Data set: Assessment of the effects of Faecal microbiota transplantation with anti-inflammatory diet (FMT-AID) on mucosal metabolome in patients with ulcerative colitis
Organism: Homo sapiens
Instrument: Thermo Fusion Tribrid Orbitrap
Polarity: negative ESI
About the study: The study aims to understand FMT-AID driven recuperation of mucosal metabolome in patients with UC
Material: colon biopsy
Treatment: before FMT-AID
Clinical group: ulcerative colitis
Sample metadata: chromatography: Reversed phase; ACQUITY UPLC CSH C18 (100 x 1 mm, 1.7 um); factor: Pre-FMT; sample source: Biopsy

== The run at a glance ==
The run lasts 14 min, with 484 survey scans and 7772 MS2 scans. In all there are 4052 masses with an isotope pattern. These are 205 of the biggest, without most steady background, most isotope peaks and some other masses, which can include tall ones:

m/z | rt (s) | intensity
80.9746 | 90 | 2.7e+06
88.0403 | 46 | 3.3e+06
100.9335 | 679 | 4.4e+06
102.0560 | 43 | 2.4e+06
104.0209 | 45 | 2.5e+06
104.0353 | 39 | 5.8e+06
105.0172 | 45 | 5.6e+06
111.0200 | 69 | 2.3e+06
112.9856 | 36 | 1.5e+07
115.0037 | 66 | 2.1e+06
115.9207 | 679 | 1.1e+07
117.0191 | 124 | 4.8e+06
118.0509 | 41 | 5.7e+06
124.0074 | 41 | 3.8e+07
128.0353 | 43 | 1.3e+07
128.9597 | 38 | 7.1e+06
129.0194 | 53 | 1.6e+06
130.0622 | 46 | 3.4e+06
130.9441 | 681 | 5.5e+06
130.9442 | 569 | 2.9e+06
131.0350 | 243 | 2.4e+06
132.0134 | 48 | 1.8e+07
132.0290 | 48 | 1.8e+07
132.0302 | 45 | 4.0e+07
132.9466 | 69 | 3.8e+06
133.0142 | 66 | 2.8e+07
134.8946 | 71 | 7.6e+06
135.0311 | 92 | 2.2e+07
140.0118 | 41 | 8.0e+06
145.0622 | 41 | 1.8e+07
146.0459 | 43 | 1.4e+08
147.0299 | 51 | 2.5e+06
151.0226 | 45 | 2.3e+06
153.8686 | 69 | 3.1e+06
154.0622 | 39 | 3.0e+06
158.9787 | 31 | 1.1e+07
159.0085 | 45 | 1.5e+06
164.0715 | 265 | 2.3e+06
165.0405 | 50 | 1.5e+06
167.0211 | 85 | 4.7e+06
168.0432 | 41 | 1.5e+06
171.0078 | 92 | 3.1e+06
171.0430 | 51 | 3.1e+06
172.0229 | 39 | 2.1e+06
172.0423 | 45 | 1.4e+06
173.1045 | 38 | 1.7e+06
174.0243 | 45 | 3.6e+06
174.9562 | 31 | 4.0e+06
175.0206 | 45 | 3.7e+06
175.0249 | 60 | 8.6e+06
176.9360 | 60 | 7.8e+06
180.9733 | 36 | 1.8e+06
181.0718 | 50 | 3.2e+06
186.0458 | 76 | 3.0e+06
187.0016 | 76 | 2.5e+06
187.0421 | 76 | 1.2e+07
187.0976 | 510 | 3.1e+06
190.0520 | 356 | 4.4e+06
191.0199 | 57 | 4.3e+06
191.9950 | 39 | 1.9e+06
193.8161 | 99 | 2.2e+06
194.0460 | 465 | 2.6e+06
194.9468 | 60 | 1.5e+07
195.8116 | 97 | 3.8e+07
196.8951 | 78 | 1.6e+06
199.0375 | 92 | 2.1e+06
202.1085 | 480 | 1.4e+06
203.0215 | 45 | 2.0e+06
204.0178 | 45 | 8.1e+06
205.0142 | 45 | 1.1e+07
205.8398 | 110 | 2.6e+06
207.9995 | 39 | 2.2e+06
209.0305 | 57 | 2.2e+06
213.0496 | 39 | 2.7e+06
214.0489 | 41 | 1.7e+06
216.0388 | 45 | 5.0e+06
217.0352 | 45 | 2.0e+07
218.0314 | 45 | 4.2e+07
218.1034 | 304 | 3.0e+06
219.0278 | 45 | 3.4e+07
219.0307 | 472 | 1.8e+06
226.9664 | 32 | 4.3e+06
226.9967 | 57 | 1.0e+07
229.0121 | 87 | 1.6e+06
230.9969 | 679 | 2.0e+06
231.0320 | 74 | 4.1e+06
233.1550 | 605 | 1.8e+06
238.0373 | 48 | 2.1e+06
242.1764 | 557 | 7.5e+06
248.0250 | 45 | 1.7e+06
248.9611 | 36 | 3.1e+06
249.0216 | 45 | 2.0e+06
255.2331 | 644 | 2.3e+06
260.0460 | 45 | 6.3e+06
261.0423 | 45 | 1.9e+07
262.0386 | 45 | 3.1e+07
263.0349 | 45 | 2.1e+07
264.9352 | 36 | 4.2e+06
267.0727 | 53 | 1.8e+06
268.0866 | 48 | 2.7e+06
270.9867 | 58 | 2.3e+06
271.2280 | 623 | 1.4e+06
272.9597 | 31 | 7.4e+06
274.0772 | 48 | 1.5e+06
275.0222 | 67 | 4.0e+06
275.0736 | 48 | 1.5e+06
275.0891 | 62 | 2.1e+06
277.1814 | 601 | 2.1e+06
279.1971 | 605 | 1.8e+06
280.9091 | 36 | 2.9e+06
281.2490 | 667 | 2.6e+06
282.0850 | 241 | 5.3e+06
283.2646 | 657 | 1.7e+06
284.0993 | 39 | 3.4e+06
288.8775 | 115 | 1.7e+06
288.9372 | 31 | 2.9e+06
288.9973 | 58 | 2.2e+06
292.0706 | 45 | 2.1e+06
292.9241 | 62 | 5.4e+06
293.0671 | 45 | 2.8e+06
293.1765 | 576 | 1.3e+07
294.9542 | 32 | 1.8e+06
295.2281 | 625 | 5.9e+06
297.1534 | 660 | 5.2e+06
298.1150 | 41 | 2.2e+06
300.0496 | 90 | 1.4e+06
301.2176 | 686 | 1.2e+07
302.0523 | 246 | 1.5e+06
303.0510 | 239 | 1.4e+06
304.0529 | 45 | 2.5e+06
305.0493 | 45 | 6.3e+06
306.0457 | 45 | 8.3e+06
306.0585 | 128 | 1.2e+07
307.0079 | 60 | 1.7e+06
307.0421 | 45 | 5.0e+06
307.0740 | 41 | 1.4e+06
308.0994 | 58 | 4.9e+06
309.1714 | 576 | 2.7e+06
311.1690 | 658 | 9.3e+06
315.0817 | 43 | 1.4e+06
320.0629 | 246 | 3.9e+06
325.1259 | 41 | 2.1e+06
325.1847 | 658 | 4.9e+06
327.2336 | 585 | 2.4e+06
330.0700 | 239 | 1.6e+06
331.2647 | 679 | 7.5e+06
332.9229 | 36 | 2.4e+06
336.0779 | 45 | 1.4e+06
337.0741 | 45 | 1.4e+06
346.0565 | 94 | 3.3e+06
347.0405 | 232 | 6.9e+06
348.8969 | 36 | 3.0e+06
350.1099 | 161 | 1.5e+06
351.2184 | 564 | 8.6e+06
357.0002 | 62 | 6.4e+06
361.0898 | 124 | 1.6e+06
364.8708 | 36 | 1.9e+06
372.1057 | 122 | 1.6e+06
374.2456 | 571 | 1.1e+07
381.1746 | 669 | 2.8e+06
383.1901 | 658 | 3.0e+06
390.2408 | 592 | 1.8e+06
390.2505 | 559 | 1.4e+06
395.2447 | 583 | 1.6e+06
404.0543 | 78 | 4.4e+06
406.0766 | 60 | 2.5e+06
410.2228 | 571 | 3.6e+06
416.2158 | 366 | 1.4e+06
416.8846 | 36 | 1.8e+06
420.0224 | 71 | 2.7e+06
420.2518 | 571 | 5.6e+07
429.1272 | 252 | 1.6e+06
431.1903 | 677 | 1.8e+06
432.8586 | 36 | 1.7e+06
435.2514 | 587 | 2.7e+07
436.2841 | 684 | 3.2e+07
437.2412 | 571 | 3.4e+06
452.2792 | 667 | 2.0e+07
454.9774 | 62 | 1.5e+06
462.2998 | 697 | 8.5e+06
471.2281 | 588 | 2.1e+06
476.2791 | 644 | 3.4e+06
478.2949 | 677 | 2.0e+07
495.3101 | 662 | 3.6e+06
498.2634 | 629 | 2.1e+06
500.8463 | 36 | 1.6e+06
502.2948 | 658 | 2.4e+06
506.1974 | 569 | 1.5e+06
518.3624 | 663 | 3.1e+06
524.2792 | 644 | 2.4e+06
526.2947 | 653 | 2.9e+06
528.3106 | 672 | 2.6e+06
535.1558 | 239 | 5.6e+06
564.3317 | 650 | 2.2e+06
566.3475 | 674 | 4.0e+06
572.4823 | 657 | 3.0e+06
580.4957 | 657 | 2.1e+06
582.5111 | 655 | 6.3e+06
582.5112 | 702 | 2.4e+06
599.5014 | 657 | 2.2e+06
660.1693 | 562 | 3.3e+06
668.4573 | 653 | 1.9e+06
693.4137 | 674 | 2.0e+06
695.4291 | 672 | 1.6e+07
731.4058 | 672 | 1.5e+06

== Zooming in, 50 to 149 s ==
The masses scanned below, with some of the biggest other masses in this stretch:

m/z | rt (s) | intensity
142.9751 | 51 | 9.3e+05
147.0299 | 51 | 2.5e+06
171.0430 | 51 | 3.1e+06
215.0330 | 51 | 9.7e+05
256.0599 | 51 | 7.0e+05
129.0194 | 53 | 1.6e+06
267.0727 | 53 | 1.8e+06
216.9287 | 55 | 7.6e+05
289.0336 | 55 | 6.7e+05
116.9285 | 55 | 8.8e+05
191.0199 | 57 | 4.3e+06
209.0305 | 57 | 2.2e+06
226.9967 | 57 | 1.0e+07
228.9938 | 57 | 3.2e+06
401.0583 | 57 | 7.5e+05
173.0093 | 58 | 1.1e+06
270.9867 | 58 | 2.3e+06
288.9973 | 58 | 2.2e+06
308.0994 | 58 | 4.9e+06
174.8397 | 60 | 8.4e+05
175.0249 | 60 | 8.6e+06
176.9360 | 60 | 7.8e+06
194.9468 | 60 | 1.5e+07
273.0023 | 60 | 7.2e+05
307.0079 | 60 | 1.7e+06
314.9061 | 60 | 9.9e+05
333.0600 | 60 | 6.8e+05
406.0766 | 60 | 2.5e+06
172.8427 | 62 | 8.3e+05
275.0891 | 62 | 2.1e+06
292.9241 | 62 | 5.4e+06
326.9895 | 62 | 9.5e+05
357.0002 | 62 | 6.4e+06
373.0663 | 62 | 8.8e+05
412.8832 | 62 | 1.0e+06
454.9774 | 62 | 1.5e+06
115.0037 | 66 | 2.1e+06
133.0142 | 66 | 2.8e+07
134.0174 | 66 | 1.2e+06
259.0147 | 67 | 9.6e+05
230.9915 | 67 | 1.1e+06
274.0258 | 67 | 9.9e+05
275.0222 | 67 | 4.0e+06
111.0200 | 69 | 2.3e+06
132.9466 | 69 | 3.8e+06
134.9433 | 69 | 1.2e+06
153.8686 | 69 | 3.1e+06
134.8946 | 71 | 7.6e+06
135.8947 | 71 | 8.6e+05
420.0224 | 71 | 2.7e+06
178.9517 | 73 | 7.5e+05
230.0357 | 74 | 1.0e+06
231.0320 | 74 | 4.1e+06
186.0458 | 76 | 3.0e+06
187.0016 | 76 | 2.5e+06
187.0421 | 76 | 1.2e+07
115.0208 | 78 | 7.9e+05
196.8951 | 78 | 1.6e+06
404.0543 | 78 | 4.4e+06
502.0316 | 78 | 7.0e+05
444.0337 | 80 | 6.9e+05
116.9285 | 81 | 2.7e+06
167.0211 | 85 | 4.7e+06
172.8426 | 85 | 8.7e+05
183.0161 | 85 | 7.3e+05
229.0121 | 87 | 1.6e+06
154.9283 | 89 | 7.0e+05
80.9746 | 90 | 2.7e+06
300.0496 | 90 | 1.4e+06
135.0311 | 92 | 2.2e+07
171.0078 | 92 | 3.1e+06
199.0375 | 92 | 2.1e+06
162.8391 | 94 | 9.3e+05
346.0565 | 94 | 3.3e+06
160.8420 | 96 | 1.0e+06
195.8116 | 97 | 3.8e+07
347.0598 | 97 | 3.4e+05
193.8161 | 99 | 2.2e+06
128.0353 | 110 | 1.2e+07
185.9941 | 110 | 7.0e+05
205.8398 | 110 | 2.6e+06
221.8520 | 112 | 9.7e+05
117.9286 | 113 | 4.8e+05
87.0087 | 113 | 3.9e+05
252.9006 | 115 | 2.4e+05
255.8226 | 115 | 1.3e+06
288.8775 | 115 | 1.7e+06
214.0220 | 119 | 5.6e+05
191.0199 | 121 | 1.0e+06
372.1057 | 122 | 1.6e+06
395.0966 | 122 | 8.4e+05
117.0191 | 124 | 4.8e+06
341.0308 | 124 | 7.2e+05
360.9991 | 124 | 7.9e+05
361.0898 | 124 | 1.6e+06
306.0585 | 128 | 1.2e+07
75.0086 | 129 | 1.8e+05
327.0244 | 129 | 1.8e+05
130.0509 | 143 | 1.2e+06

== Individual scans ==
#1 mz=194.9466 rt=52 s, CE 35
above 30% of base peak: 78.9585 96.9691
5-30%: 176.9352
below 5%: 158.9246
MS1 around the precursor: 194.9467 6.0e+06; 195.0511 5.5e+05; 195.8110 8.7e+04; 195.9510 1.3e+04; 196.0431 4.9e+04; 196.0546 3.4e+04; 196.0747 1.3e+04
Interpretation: Likely inorganic or metal-containing ion. (p = 0.80)

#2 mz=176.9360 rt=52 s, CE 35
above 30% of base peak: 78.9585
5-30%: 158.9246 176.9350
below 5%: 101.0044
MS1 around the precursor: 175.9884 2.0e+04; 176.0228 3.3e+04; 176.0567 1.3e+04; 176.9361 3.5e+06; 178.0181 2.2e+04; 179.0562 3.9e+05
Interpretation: Likely inorganic or metal-containing ion. A better scan would help confirm this. (p = 0.78)

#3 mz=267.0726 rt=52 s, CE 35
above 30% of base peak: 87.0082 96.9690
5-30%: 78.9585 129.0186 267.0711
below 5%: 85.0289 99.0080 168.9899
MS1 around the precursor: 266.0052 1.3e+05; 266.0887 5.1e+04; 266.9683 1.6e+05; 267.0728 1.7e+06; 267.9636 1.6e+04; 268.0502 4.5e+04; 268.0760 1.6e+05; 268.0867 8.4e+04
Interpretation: Losses from the precursor: C6H12O6 to 87.0082. Assigned product ions: 129.0186 C5H5O4-, 87.0082 C3H3O3-. [M-H]- of C9H16O9, probably deamino-beta-neuraminic acid, O=C(O)C1(O)CC(O)C(O)C(C(O)C(O)CO)O1. (p = 0.75). Class: Organooxygen compounds.
Ranked candidates for C9H16O9 [M-H]-:
  deamino-beta-neuraminic acid, O=C(O)C1(O)CC(O)C(O)C(C(O)C(O)CO)O1, p=0.75
  siaX, O=C(O)C(=O)CC(O)C(O)C(O)C(O)C(O)CO, p=0.03
  none of these, p=0.22

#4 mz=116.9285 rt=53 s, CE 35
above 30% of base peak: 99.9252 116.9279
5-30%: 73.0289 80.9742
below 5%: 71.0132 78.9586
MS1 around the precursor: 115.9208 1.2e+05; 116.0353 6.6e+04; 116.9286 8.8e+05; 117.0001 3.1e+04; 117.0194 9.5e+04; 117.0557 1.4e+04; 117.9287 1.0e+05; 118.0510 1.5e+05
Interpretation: Likely inorganic or metal-containing ion. (p = 0.80)

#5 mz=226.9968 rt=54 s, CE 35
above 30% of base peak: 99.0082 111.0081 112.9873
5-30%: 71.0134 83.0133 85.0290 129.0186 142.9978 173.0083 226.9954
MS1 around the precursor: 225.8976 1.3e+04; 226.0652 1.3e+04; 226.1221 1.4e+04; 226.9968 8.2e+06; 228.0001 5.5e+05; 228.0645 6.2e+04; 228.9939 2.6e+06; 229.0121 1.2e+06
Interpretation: Assigned ions: 173.0083 C6H5O6-, 129.0186 C5H5O4-, 112.9873 C4HO4-, 111.0081 C5H3O3-, 99.0082 C4H3O3-, 83.0133 C4H3O2-. Likely formula C6H9ClO7 ([M-H]-, ion C6H8ClO7-). (p = 0.80).
Ranked candidates:
  O=C1OC(C(O)CO)C2(O)OC12O as [M+Cl]-, p=0.08
  5-[(1S)-1,2-dihydroxyethyl]-4-hydroperoxyoxolane-2,3-dione, O=C1OC(C(O)CO)C(OO)C1=O as [M+Cl]-, p=0.07
  5-[(1S)-1,2-dihydroxyethyl]-3,3-dihydroxyoxolane-2,4-dione, O=C1OC(C(O)CO)C(=O)C1(O)O as [M+Cl]-, p=0.06
  O=C(O)C(O)C(O)C(Cl)C(O)C(=O)O as [M-H]- (in silico), p=0.04
  none of these, p=0.75

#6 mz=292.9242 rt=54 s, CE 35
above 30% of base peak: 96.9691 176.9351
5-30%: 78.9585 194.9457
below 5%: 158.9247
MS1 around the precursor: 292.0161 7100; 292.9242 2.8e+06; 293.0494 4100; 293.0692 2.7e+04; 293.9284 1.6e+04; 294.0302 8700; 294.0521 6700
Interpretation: Likely inorganic or metal-containing ion. (p = 0.80)

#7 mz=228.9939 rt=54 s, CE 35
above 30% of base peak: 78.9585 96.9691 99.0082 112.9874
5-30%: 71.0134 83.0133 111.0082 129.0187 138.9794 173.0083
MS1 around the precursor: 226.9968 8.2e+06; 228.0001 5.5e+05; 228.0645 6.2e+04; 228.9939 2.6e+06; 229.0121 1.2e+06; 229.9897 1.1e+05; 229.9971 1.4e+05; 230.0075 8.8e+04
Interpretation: Likely formula C6H9ClO7 ([M-H]-, ion C6H8ClO7-). What was isolated is the M+2 isotope of that ion. (p = 0.75)

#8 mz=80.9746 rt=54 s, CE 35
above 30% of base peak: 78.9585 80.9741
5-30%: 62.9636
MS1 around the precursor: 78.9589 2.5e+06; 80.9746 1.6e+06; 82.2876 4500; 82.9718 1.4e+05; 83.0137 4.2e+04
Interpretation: The ion is H2O3P-. Possibly formed in the source.

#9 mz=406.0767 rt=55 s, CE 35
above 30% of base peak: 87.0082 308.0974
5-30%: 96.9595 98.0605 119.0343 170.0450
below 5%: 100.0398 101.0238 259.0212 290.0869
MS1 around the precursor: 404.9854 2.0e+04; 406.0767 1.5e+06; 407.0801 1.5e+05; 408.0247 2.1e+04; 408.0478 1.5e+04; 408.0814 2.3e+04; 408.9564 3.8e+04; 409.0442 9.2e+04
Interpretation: Losses from the precursor: H3PO4 to 308.0974. No confident formula. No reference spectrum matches.

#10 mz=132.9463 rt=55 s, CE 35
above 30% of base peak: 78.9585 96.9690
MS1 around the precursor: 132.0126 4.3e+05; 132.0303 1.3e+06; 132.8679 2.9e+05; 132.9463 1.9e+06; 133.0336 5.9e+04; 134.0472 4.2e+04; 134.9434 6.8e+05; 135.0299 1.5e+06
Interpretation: Likely inorganic or metal-containing ion. A better scan would help confirm this. (p = 0.78)

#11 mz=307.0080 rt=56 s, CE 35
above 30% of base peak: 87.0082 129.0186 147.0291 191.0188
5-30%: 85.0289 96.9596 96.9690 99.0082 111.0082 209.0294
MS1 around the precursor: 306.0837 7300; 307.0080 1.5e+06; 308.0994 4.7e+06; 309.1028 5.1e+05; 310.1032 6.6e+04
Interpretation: Losses from the precursor: H3PO4 to 209.0294. Best ion formula, uncertain: C6H12O12P-. Another ion of the same compound would help confirm this. (p = 0.88)

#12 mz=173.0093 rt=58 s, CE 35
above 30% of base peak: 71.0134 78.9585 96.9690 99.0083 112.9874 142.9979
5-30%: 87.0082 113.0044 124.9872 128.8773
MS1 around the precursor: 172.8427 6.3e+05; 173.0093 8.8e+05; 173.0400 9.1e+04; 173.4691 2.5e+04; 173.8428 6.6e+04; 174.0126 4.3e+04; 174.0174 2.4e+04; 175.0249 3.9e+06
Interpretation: Assigned product ions: 142.9979 C5H3O5-, 71.0134 C3H3O2-. The ion is C6H5O6-. (p = 1.00)

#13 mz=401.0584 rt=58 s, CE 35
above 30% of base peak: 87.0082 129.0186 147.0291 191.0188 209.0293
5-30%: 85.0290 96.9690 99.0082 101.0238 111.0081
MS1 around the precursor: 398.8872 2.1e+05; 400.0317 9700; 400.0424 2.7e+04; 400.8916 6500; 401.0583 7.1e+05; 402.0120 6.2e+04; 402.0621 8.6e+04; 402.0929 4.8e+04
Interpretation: Fragment formulas: 191.0188 C6H7O7-, 147.0291 C5H7O5-, 87.0082 C3H3O3-. Level 4: C12H17O15-.

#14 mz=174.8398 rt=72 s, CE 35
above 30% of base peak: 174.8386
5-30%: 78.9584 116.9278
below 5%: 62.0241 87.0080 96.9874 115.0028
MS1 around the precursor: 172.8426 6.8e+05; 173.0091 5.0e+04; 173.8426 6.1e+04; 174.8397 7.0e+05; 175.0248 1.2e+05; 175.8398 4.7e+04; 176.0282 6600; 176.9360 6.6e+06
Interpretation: No confident formula. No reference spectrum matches.

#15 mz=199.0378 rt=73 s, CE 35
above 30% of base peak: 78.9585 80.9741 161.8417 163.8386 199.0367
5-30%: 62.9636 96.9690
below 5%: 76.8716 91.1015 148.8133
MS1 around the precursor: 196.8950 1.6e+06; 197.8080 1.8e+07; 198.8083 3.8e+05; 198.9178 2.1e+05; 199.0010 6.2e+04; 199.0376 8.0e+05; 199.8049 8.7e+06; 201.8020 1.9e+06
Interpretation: Likely inorganic or metal-containing ion. (p = 0.80)

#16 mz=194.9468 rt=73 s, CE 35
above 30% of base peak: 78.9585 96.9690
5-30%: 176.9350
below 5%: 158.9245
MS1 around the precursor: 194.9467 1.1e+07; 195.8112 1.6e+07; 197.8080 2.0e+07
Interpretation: Likely inorganic or metal-containing ion. (p = 0.80)

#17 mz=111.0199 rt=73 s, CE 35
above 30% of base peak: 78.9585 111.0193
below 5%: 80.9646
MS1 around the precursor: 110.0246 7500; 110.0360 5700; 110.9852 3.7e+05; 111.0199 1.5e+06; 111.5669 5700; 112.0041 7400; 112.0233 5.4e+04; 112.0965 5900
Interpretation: Likely inorganic or metal-containing ion. (p = 0.80)

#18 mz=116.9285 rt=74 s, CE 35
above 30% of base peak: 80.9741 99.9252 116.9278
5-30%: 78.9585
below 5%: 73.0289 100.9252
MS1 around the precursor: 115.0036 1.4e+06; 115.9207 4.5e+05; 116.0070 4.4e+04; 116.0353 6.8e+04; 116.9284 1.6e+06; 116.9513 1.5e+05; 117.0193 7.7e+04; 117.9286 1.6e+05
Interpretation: Likely inorganic or metal-containing ion. (p = 0.80)

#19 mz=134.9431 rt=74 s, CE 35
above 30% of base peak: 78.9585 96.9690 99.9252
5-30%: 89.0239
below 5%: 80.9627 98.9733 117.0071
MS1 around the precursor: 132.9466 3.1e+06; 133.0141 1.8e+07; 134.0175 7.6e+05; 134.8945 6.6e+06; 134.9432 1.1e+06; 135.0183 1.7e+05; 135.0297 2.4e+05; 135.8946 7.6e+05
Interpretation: Likely inorganic or metal-containing ion. (p = 0.80) The spectrum may be mixed.

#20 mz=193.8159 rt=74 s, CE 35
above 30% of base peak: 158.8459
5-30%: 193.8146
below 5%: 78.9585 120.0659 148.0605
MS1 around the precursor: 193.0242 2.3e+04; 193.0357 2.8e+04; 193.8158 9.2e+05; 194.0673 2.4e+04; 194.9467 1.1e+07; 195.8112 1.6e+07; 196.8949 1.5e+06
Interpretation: Likely inorganic or metal-containing ion. A better scan would help confirm this. (p = 0.78)

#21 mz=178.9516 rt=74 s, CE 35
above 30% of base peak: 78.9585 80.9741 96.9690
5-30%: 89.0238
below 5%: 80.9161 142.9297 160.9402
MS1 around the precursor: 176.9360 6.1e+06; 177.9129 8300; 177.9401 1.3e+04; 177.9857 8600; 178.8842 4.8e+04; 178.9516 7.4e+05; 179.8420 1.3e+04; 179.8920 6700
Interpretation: Likely inorganic or metal-containing ion. (p = 0.80)

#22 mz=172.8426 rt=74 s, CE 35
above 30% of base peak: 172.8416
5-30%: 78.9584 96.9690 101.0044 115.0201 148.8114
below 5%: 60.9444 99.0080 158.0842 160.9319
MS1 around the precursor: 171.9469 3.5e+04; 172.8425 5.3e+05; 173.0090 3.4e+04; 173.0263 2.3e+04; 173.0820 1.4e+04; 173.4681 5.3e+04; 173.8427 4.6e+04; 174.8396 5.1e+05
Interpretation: Likely inorganic or metal-containing ion. (p = 0.80)

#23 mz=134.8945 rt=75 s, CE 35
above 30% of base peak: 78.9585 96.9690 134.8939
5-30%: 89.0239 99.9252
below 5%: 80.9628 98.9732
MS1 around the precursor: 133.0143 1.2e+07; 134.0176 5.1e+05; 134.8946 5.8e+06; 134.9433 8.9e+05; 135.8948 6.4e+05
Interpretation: Likely inorganic or metal-containing ion. (p = 0.80)

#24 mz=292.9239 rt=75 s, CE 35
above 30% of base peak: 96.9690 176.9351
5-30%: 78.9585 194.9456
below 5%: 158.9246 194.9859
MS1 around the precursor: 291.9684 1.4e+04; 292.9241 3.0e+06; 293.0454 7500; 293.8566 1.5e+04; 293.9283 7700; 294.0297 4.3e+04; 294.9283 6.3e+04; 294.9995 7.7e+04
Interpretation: Likely inorganic or metal-containing ion. (p = 0.80)

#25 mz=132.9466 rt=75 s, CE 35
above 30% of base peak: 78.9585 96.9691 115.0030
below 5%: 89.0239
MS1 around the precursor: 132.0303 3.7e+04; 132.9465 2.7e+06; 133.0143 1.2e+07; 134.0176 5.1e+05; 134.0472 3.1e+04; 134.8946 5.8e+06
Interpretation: Likely inorganic or metal-containing ion. (p = 0.80) The spectrum may be mixed.

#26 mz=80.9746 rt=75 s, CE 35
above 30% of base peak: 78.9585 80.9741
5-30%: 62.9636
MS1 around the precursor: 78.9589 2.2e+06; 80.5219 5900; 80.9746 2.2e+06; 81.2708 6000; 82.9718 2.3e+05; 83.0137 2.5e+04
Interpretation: The ion is H2O3P-. Possibly formed in the source.

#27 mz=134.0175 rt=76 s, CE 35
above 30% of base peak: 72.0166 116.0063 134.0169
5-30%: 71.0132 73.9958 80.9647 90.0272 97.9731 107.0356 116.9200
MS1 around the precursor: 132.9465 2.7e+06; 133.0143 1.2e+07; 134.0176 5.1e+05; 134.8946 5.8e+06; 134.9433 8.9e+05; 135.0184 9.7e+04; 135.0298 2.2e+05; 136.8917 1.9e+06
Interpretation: Losses from the precursor: H2O to 116.0063. Best ion formula, uncertain: C4H5O5-. What was isolated is the M+1 isotope of that ion.

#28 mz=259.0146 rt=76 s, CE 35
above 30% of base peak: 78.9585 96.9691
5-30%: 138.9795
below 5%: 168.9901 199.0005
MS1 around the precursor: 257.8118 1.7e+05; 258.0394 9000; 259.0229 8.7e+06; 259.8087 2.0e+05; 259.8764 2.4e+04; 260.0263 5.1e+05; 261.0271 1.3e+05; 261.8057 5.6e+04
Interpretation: Likely inorganic or metal-containing ion. (p = 0.80) The spectrum may be mixed.

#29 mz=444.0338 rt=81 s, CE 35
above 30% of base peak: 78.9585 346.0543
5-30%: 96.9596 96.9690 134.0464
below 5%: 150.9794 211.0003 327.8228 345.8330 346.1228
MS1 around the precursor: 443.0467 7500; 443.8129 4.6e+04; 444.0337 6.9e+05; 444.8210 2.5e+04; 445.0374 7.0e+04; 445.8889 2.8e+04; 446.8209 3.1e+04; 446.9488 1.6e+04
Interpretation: Losses from the precursor: H3PO4 to 346.0543. Assigned product ions: 346.0543 C10H13N5O7P-, 96.9690 H2O4P-, 78.9585 O3P-. Best ion formula, uncertain: C10H16N5O11P2-. (p = 0.79)

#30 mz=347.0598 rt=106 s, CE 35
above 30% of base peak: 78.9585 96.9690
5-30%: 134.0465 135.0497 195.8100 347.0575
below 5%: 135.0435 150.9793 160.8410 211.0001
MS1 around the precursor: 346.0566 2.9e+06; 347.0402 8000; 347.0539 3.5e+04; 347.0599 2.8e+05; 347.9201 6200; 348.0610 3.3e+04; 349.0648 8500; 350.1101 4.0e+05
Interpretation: [M-H]- of C10H14N5O7P, probably adenosine 5'-monophosphate, Nc1ncnc2c1ncn2C1OC(COP(=O)(O)O)C(O)C1O. What was isolated is the M+1 isotope of that ion. (p = 0.80)

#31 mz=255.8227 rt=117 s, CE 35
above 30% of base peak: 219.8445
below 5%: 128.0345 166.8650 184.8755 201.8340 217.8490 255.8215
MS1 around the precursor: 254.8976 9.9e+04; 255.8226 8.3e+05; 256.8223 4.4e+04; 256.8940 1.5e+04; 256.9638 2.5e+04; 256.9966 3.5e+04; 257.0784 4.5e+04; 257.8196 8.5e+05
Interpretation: Likely inorganic or metal-containing ion. (p = 0.80)

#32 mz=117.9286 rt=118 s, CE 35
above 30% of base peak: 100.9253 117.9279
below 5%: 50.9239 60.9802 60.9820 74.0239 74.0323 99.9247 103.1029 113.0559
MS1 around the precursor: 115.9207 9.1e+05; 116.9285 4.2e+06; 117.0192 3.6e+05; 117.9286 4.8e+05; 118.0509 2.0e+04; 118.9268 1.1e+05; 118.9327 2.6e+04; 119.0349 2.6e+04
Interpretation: Likely inorganic or metal-containing ion. A better scan would help confirm this. (p = 0.78)

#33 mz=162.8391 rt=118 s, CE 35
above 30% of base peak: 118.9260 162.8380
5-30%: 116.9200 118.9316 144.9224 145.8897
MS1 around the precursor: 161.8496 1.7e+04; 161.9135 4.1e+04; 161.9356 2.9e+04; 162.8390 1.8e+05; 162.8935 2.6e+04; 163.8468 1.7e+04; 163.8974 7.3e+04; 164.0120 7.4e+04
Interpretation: Likely inorganic or metal-containing ion. (p = 0.65)

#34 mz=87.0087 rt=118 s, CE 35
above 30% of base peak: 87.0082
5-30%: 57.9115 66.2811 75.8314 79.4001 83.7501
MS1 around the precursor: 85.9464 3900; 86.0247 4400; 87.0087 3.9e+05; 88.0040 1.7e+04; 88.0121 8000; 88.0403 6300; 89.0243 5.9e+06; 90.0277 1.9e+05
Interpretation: Best ion formula, uncertain: C3H3O3-. Another ion of the same compound would help confirm this.

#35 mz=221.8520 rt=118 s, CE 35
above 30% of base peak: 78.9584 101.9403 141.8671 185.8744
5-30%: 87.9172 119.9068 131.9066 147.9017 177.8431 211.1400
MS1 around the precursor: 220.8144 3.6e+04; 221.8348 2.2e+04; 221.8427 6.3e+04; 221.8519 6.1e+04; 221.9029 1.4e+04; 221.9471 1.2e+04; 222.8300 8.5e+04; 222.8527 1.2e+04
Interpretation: Likely inorganic or metal-containing ion. (p = 0.80) The spectrum may be mixed.

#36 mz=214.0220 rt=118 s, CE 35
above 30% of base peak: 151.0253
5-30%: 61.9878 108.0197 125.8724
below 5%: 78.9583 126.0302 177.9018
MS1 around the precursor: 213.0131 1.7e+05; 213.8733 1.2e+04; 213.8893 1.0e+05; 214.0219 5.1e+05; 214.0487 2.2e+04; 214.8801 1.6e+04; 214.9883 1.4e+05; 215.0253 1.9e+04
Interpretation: The ion is C5H4N5O5-.

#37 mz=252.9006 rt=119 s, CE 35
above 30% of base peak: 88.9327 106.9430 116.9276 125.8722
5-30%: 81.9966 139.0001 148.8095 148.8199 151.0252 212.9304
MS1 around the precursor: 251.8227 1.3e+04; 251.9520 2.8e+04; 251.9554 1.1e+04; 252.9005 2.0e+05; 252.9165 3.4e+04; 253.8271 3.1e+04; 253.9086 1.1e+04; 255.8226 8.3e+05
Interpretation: Likely inorganic or metal-containing ion. (p = 0.80)

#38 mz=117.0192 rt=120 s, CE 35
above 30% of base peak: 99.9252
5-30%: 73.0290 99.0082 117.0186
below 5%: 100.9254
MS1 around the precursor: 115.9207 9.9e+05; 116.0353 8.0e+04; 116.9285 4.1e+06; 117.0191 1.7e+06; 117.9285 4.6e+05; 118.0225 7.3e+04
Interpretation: Fragment formulas: 99.0082 C4H3O3-, 73.0290 C3H5O2-. The ion is C4H5O4-. The spectrum may be mixed.

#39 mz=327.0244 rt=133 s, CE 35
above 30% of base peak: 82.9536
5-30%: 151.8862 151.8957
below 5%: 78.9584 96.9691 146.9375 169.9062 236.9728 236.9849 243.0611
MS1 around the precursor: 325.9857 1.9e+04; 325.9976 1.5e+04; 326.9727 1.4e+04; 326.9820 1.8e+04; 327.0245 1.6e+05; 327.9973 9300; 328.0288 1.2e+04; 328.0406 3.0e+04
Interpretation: Likely inorganic or metal-containing ion. (p = 0.80)

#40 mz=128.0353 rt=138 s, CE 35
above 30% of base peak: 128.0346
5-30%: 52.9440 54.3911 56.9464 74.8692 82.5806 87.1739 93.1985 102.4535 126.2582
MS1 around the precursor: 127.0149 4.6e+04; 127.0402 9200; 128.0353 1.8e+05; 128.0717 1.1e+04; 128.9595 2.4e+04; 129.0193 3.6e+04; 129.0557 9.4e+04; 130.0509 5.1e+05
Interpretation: The ion is C5H6NO3-. A better scan would help confirm this.

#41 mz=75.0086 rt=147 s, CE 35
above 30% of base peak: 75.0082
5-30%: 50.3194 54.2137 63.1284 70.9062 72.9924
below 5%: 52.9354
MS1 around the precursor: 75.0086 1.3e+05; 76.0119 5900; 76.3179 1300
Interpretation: Best ion formula, uncertain: C2H3O3-.

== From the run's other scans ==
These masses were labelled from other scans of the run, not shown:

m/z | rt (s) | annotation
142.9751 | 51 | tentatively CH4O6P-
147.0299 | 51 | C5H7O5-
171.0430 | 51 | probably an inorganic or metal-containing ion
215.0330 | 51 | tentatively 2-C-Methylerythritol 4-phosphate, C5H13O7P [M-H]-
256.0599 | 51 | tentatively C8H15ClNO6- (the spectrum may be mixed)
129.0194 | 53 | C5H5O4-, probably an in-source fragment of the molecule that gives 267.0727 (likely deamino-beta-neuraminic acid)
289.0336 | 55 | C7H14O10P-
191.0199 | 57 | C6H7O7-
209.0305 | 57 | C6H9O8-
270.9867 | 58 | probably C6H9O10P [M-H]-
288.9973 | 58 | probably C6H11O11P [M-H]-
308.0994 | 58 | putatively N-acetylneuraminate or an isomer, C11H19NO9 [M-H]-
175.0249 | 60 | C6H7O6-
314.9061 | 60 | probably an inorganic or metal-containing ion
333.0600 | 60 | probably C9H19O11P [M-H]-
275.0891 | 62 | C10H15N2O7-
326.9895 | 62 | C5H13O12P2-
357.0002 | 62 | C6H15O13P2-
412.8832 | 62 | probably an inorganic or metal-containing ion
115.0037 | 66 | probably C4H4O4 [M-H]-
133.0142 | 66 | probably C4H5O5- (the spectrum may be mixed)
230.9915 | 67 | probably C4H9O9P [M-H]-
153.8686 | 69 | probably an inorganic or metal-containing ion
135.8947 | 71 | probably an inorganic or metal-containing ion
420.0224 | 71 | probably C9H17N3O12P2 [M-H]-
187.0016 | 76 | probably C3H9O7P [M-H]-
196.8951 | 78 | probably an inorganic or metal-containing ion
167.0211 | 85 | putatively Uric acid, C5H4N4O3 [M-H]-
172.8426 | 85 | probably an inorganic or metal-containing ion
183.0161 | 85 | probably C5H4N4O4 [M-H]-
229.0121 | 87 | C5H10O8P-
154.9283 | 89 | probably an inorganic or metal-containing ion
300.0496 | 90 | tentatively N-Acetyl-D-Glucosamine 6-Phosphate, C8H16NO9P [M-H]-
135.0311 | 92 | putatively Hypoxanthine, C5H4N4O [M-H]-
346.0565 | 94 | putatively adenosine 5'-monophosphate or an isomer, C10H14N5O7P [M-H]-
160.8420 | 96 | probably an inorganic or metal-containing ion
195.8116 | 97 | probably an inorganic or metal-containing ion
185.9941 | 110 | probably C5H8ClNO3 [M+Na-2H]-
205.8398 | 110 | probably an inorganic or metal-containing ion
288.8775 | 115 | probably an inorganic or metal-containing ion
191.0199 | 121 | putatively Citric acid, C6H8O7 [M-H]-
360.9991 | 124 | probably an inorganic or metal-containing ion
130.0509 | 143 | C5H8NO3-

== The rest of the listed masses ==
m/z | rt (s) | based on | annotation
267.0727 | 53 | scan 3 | likely deamino-beta-neuraminic acid, C9H16O9 [M-H]-
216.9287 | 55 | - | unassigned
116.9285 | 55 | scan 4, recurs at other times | probably an inorganic or metal-containing ion (perhaps background, or a peak's tail)
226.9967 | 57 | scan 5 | probably C6H9ClO7 [M-H]-
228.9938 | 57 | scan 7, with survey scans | probably an isotope peak of 226.9967
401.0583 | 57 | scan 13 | C12H17O15-
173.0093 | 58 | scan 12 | C6H5O6-
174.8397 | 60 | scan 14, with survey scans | probably an isotope peak of 172.8427
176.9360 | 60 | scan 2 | probably an inorganic or metal-containing ion
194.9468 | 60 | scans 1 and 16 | probably an inorganic or metal-containing ion
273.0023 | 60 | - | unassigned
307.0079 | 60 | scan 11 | tentatively C6H12O12P-
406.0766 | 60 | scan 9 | unassigned
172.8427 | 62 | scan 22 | probably an inorganic or metal-containing ion
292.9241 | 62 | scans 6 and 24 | probably an inorganic or metal-containing ion
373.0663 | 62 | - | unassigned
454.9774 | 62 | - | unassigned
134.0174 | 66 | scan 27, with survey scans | probably an isotope peak of 133.0142
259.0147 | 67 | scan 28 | probably an inorganic or metal-containing ion
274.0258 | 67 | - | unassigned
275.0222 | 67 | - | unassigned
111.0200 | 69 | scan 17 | probably an inorganic or metal-containing ion
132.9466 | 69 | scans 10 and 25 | probably an inorganic or metal-containing ion
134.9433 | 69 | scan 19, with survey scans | probably an isotope peak of 132.9466
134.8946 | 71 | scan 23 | probably an inorganic or metal-containing ion
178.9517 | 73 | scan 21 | probably an inorganic or metal-containing ion
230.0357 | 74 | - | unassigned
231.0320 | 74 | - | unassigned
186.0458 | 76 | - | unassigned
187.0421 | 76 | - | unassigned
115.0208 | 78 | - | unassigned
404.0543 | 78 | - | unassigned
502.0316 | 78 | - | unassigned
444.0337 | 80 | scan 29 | tentatively C10H16N5O11P2-
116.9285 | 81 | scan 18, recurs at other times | probably an inorganic or metal-containing ion (perhaps background, or a peak's tail)
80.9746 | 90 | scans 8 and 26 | probably H2O3P-
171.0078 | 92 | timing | probably [M+Cl]- of the molecule that gives 135.0311 (putatively Hypoxanthine)
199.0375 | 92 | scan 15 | probably an inorganic or metal-containing ion
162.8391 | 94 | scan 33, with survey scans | probably an isotope peak of 160.8420
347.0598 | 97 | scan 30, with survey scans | probably an isotope peak of 346.0565
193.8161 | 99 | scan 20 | probably an inorganic or metal-containing ion
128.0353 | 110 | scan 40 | probably C5H6NO3-
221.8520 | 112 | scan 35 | probably an inorganic or metal-containing ion
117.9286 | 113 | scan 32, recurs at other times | probably an inorganic or metal-containing ion (perhaps background, or a peak's tail)
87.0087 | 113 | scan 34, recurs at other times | tentatively C3H3O3- (perhaps background, or a peak's tail)
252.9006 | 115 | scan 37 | probably an inorganic or metal-containing ion
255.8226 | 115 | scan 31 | probably an inorganic or metal-containing ion
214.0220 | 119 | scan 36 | probably C5H4N5O5-
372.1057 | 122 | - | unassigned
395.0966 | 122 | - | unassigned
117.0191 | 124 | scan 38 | probably C4H5O4- (the spectrum may be mixed)
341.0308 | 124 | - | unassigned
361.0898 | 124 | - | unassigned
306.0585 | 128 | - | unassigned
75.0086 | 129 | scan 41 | tentatively C2H3O3-
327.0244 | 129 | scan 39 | probably an inorganic or metal-containing ion

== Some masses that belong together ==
- At 53 s, 2 masses probably come from one molecule, likely deamino-beta-neuraminic acid (C9H16O9): 267.0727 [M-H]- and 129.0194 fragment.
- At 92 s, 2 masses probably come from one molecule, putatively Hypoxanthine (C5H4N4O): 135.0311 [M-H]- and 171.0078 [M+Cl]-.